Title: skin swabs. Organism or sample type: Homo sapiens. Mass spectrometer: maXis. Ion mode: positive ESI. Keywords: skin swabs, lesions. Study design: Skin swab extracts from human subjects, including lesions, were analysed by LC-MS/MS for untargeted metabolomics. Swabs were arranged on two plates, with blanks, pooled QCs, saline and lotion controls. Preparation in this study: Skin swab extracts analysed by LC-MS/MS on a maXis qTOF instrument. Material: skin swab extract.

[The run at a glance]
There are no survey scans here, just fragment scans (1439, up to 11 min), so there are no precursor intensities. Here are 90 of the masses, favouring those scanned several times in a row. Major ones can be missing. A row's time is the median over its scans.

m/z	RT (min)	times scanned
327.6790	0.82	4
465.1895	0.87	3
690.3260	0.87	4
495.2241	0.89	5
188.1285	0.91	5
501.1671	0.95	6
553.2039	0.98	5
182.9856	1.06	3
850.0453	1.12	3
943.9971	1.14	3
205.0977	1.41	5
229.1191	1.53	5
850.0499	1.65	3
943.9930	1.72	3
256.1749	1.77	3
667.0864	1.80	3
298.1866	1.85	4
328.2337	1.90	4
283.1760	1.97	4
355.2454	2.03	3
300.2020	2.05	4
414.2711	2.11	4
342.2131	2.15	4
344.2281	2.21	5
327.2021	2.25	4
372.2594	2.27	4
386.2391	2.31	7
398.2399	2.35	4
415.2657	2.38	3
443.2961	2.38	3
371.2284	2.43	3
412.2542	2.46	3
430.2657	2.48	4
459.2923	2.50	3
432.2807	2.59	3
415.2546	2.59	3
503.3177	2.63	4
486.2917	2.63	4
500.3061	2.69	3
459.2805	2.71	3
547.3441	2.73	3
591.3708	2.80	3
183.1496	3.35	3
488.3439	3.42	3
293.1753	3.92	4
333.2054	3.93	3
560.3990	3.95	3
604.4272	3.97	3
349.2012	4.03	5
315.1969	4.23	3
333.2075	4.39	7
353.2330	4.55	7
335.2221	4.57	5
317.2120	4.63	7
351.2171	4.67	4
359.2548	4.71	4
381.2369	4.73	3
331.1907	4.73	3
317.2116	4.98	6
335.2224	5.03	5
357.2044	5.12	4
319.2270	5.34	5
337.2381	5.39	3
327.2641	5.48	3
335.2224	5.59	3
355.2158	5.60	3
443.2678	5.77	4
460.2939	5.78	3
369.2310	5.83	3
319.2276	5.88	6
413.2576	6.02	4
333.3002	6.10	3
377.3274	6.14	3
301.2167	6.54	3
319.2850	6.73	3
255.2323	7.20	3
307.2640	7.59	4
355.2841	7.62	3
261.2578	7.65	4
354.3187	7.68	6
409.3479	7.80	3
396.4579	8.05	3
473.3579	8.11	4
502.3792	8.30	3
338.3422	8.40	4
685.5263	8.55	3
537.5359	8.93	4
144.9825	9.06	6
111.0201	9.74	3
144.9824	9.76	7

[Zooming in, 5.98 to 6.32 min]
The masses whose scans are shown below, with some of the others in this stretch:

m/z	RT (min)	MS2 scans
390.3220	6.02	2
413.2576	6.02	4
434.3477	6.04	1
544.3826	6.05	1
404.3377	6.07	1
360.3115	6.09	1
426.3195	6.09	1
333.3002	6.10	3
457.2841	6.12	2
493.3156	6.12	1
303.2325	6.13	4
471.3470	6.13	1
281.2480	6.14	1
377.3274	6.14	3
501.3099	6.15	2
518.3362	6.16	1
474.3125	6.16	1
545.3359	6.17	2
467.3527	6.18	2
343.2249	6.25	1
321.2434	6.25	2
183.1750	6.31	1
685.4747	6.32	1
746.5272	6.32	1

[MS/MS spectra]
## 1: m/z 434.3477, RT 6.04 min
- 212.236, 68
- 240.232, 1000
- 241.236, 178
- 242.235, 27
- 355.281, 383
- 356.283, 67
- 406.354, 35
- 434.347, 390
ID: Best ion formula, uncertain: C23H48NO6+.
Peaks: m/z 212.236 C14H30N+ | m/z 240.232 C15H30NO+ (loss of C8H18O5) | m/z 355.281 C21H39O4+ | m/z 434.347 C23H48NO6+ precursor
Possible structures for C23H47NO6 [M+H]+ (probability): CCCCCCCCCCCCN(C=O)CCOCCOCCOCCOCCO (in silico) (0.20) | something else (0.80)

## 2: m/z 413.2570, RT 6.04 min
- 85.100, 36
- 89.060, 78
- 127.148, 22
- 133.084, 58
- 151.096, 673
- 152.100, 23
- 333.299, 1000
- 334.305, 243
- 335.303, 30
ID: [M+H]+ of C19H40O7S; a weak lead is 2-[2-(2-tridecoxyethoxy)ethoxy]ethyl hydrogen sulfate, CCCCCCCCCCCCCOCCOCCOCCOS(=O)(=O)O or something close to it. Class: Organic sulfuric acids and derivatives.
Peaks: m/z 89.060 C4H9O2+ | m/z 151.096 C6H15O4+ | m/z 333.299 C19H41O4+ (loss of SO3)

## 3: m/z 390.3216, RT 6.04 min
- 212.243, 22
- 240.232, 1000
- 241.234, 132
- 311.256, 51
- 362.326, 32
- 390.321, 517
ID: Likely formula C21H43NO5 ([M+H]+, ion C21H44NO5+).
Peaks: m/z 240.232 C15H30NO+ (loss of C6H14O4) | m/z 311.256 C19H35O3+ | m/z 390.321 C21H44NO5+ precursor
Possible structures for C21H43NO5 [M+H]+ (probability): CCCCCCCCCCCCN(C=O)CCOCCOCCOCCO (in silico) (0.23) | something else (0.77)

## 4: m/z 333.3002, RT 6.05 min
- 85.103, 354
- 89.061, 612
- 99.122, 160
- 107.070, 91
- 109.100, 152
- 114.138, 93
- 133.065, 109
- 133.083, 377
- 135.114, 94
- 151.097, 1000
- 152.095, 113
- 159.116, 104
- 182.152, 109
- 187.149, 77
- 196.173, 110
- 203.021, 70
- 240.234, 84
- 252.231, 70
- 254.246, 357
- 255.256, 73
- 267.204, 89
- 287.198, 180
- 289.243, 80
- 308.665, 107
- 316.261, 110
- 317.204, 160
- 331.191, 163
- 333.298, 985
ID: Likely formula C19H40O4 ([M+H]+, ion C19H41O4+).

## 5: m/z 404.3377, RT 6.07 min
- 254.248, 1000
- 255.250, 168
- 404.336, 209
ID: Likely formula C22H45NO5 ([M+H]+, ion C22H46NO5+).
Peaks: m/z 254.248 C16H32NO+ (loss of C6H14O4) | m/z 404.336 C22H46NO5+ precursor
Possible structures for C22H45NO5 [M+H]+ (probability): CCCCCCCCCCCCN(CCOCCOCCOCCO)C(C)=O (in silico) (0.16) | something else (0.84)

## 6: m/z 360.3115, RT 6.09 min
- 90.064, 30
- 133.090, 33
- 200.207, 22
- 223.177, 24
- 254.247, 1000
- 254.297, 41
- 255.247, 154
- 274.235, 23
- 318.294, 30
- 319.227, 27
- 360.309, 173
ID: Likely formula C20H41NO4 ([M+H]+, ion C20H42NO4+).
Peaks: m/z 254.247 C16H32NO+ (loss of C4H10O3) | m/z 360.309 C20H42NO4+ precursor
Possible structures for C20H41NO4 [M+H]+ (probability): CCCCCCCCCCCCCC(=O)NCCOCCOCCO (in silico) (0.16) | something else (0.84)

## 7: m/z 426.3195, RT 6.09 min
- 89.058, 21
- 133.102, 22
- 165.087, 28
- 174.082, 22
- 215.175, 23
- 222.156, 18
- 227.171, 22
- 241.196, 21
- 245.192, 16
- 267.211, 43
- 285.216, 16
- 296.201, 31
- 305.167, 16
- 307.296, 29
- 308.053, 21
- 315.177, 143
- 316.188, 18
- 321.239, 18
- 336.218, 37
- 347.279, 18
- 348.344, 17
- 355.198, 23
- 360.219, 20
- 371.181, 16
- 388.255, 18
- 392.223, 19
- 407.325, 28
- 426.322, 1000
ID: Comes out with scan 5, and the two masses fit one molecule, C22H45NO5, as [M+H]+ there and [M+Na]+ here. So this ion is probably C22H45NNaO5+.

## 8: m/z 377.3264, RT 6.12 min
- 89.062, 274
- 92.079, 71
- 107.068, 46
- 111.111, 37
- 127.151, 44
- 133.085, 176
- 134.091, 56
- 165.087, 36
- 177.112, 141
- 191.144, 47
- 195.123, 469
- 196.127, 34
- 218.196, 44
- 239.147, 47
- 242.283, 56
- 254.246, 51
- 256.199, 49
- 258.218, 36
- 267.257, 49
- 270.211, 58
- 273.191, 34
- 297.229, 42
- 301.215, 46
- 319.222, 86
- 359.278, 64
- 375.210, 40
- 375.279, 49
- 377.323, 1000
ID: Best ion formula, uncertain: C21H45O5+. This scan alone may not settle the call.

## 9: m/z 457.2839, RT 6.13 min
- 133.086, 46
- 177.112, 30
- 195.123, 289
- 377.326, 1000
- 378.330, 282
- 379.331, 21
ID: [M+H]+ of C21H44O8S; a weak lead is CCCCCCCCCCCCCOCCOCCOCCOCCOS(=O)(=O)O or something close to it. Class: Organic sulfuric acids and derivatives.
Peaks: m/z 133.086 C6H13O3+ | m/z 195.123 C8H19O5+ | m/z 377.326 C21H45O5+ (loss of SO3)

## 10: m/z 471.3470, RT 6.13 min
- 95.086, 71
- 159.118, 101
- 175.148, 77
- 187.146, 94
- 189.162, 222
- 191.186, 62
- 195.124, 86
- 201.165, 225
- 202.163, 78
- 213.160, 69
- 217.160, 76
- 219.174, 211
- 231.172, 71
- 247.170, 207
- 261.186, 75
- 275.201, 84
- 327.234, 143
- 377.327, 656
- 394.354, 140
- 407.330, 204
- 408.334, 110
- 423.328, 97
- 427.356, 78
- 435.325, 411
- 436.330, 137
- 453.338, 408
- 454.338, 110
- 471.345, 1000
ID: Ion formula C30H47O4+; adduct and structure open. This scan alone may not settle the call.
Peaks: m/z 95.086 C7H11+ | m/z 159.118 C12H15+ | m/z 175.148 C13H19+ | m/z 187.146 C14H19+ | m/z 189.162 C14H21+ | m/z 201.165 C15H21+ | m/z 217.160 C15H21O+ | m/z 219.174 C15H23O+ | m/z 231.172 C16H23O+ | m/z 247.170 C16H23O2+ | m/z 261.186 C17H25O2+ | m/z 275.201 C18H27O2+ (loss of C12H20O2) | m/z 327.234 C22H31O2+ (loss of C8H16O2) | m/z 407.330 C29H43O+ (loss of CH2O2 + H2O) | m/z 423.328 C29H43O2+ (loss of CH4O2) | m/z 427.356 C29H47O2+ (loss of CO2) | m/z 435.325 C30H43O2+ (loss of 2 H2O) | m/z 453.338 C30H45O3+ (loss of H2O) | m/z 471.345 C30H47O4+ precursor

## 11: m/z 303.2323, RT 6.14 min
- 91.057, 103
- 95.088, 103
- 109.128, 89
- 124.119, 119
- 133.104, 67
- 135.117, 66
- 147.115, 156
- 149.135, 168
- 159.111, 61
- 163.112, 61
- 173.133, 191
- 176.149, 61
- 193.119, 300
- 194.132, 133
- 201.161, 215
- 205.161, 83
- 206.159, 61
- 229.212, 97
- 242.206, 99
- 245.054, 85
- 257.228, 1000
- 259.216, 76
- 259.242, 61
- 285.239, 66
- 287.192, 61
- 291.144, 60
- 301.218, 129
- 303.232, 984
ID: Ion formula C20H31O2+; adduct and structure open.
Peaks: m/z 135.117 C10H15+ (loss of C10H16O2) | m/z 147.115 C11H15+ (loss of C9H16O2) | m/z 163.112 C11H15O+ (loss of C9H16O) | m/z 173.133 C13H17+ (loss of C7H14O2) | m/z 257.228 C19H29+ (loss of CH2O2) | m/z 259.242 C19H31+ (loss of CO2) | m/z 303.232 C20H31O2+ precursor
Possible structures for C20H30O2 [M+H]+ (probability): (5xi,9xi,13alpha)-Pimara-7,15-dien-18-oic acid, C=CC1(C)CCC2C(=CCC3C(C)(C(=O)O)CCCC23C)C1 (0.16) | something else (0.84)

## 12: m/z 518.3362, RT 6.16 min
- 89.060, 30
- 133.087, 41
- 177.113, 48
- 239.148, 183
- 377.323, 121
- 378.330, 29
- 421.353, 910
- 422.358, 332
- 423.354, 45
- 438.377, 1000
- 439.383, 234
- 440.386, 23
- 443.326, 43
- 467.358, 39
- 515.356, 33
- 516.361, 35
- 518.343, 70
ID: Best ion formula, uncertain: C23H52NO9S+.

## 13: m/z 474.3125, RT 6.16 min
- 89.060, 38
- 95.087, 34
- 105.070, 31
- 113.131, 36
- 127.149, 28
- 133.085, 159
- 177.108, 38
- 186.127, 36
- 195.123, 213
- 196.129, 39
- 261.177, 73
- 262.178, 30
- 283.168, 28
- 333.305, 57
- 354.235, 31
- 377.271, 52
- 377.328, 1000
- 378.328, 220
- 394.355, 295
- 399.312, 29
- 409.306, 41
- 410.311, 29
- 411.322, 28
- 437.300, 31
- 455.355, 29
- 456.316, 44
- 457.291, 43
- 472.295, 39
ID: Elutes with scan 9, and the two masses fit one molecule, C21H44O8S, as [M+H]+ there and [M+NH4]+ here. That would make the ion C21H48NO8S+.
Peaks: m/z 133.085 C6H13O3+ | m/z 195.123 C8H19O5+ | m/z 377.271 C20H41O4S+ | m/z 377.328 C21H45O5+ (loss of H3NO3S)
Possible structures for C21H44O8S [M+NH4]+ (probability): CCCCCCCCCCCCCOCCOCCOCCOCCOS(=O)(=O)O (0.52) | something else (0.48)

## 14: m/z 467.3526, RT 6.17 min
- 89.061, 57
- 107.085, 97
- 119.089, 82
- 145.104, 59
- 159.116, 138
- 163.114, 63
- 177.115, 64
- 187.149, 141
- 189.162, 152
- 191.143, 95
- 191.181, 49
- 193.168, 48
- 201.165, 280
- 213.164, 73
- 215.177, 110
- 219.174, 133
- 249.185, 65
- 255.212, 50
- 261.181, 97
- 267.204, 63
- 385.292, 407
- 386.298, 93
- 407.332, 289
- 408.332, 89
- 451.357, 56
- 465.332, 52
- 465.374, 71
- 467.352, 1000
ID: Best ion formula, uncertain: C31H47O3+.
Peaks: m/z 107.085 C8H11+ | m/z 159.116 C12H15+ | m/z 187.149 C14H19+ | m/z 189.162 C14H21+ | m/z 191.143 C13H19O+ | m/z 191.181 C14H23+ | m/z 201.165 C15H21+ | m/z 213.164 C16H21+ | m/z 219.174 C15H23O+ | m/z 249.185 C16H25O2+ | m/z 255.212 C19H27+ | m/z 385.292 C29H37+ | m/z 407.332 C29H43O+ (loss of C2H4O2) | m/z 467.352 C31H47O3+ precursor
Possible structures for C31H50O5 [M+H-2H2O]+ (probability): Tormentic acid methyl ester, COC(=O)C12CCC(C)C(C)(O)C1C1=CCC3C4(C)CC(O)C(O)C(C)(C)C4CCC3(C)C1(C)CC2 (0.14) | something else (0.86)

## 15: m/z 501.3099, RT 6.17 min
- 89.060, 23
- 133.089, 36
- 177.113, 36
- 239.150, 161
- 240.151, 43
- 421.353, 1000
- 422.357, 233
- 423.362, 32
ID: [M+H]+ of C23H48O9S; a weak lead is CCCCCCCCCCCCCOCCOCCOCCOCCOCCOS(=O)(=O)O or something close to it. Class: Organic sulfuric acids and derivatives.
Peaks: m/z 239.150 C10H23O6+ | m/z 421.353 C23H49O6+ (loss of SO3)

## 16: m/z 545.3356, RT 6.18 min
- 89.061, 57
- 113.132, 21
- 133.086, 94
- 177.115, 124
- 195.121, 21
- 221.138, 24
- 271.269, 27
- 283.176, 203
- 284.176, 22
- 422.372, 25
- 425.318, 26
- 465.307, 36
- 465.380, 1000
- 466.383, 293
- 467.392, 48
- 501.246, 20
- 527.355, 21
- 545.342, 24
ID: [M+H]+ of C25H52O10S; a weak lead is CCCCCCCCCCCCCOCCOCCOCCOCCOCCOCCOS(=O)(=O)O or something close to it. Class: Organic sulfuric acids and derivatives.
Peaks: m/z 89.061 C4H9O2+ | m/z 133.086 C6H13O3+ | m/z 283.176 C12H27O7+ | m/z 465.380 C25H53O7+ (loss of SO3)

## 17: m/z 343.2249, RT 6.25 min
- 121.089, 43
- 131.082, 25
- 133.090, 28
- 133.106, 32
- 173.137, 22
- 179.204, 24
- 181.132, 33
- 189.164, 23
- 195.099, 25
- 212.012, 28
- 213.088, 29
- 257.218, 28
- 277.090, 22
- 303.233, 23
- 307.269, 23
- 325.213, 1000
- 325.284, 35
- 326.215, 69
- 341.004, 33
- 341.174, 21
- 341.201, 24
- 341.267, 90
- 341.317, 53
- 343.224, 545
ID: Best ion formula, uncertain: C20H32NaO3+. This scan alone may not settle the call.
Peaks: m/z 325.213 C20H30NaO2+ (loss of H2O) | m/z 343.224 C20H32NaO3+ precursor

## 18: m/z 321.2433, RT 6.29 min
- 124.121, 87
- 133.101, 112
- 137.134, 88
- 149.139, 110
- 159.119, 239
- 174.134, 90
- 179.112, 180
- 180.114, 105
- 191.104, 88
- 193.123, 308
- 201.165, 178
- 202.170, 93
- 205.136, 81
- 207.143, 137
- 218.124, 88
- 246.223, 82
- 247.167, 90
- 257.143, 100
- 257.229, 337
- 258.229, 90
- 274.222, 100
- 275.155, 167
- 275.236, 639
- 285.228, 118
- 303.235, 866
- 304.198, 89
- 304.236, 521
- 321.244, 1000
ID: Best ion formula, uncertain: C20H33O3+.
Peaks: m/z 133.101 C10H13+ (loss of C10H20O3) | m/z 191.104 C12H15O2+ (loss of C8H18O) | m/z 193.123 C12H17O2+ (loss of C8H16O) | m/z 201.165 C15H21+ (loss of C5H12O3) | m/z 247.167 C16H23O2+ (loss of C4H10O) | m/z 257.229 C19H29+ (loss of CH2O2 + H2O) | m/z 275.236 C19H31O+ (loss of CH2O2) | m/z 303.235 C20H31O2+ (loss of H2O) | m/z 321.244 C20H33O3+ precursor

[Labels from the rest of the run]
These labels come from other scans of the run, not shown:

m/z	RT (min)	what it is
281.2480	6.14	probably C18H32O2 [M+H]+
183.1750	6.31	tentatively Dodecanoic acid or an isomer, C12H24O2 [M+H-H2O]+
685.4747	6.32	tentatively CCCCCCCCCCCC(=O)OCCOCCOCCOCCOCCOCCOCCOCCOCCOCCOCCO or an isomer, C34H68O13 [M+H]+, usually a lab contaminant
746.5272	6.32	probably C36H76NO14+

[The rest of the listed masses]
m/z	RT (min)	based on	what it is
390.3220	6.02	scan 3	probably C21H43NO5 [M+H]+
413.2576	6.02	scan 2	tentatively 2-[2-(2-tridecoxyethoxy)ethoxy]ethyl hydrogen sulfate or an isomer, C19H40O7S [M+H]+, usually a lab contaminant
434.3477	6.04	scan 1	tentatively C23H48NO6+
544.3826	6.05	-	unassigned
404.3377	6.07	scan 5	probably C22H45NO5 [M+H]+
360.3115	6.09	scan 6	probably C20H41NO4 [M+H]+
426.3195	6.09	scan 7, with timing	probably [M+Na]+ of the molecule that gives 404.3377 (C22H45NO5)
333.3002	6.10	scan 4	probably C19H40O4 [M+H]+
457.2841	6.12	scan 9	tentatively CCCCCCCCCCCCCOCCOCCOCCOCCOS(=O)(=O)O or an isomer, C21H44O8S [M+H]+, usually a lab contaminant
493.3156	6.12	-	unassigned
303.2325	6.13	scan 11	C20H31O2+
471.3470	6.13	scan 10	probably C30H47O4+
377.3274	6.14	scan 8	tentatively C21H45O5+
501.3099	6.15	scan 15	tentatively CCCCCCCCCCCCCOCCOCCOCCOCCOCCOS(=O)(=O)O or an isomer, C23H48O9S [M+H]+, usually a lab contaminant
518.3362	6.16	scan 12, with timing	probably [M+NH4]+ of the molecule that gives 501.3099 (tentatively CCCCCCCCCCCCCOCCOCCOCCOCCOCCOS(=O)(=O)O or an isomer), usually a lab contaminant
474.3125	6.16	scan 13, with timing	probably [M+NH4]+ of the molecule that gives 457.2841 (tentatively CCCCCCCCCCCCCOCCOCCOCCOCCOS(=O)(=O)O or an isomer), usually a lab contaminant
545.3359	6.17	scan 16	tentatively CCCCCCCCCCCCCOCCOCCOCCOCCOCCOCCOS(=O)(=O)O or an isomer, C25H52O10S [M+H]+, usually a lab contaminant
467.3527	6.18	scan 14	tentatively C31H47O3+
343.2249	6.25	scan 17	tentatively C20H32NaO3+
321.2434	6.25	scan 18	tentatively C20H33O3+

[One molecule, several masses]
- At 6.07 min, 2 masses probably come from one molecule, C22H45NO5: 404.3377 [M+H]+ and 426.3195 [M+Na]+.
- At 6.12 min, 2 masses probably come from one molecule, tentatively CCCCCCCCCCCCCOCCOCCOCCOCCOS(=O)(=O)O or an isomer (C21H44O8S), usually a lab contaminant: 457.2841 [M+H]+ and 474.3125 [M+NH4]+.
- At 6.15 min, 2 masses probably come from one molecule, tentatively CCCCCCCCCCCCCOCCOCCOCCOCCOCCOS(=O)(=O)O or an isomer (C23H48O9S), usually a lab contaminant: 501.3099 [M+H]+ and 518.3362 [M+NH4]+.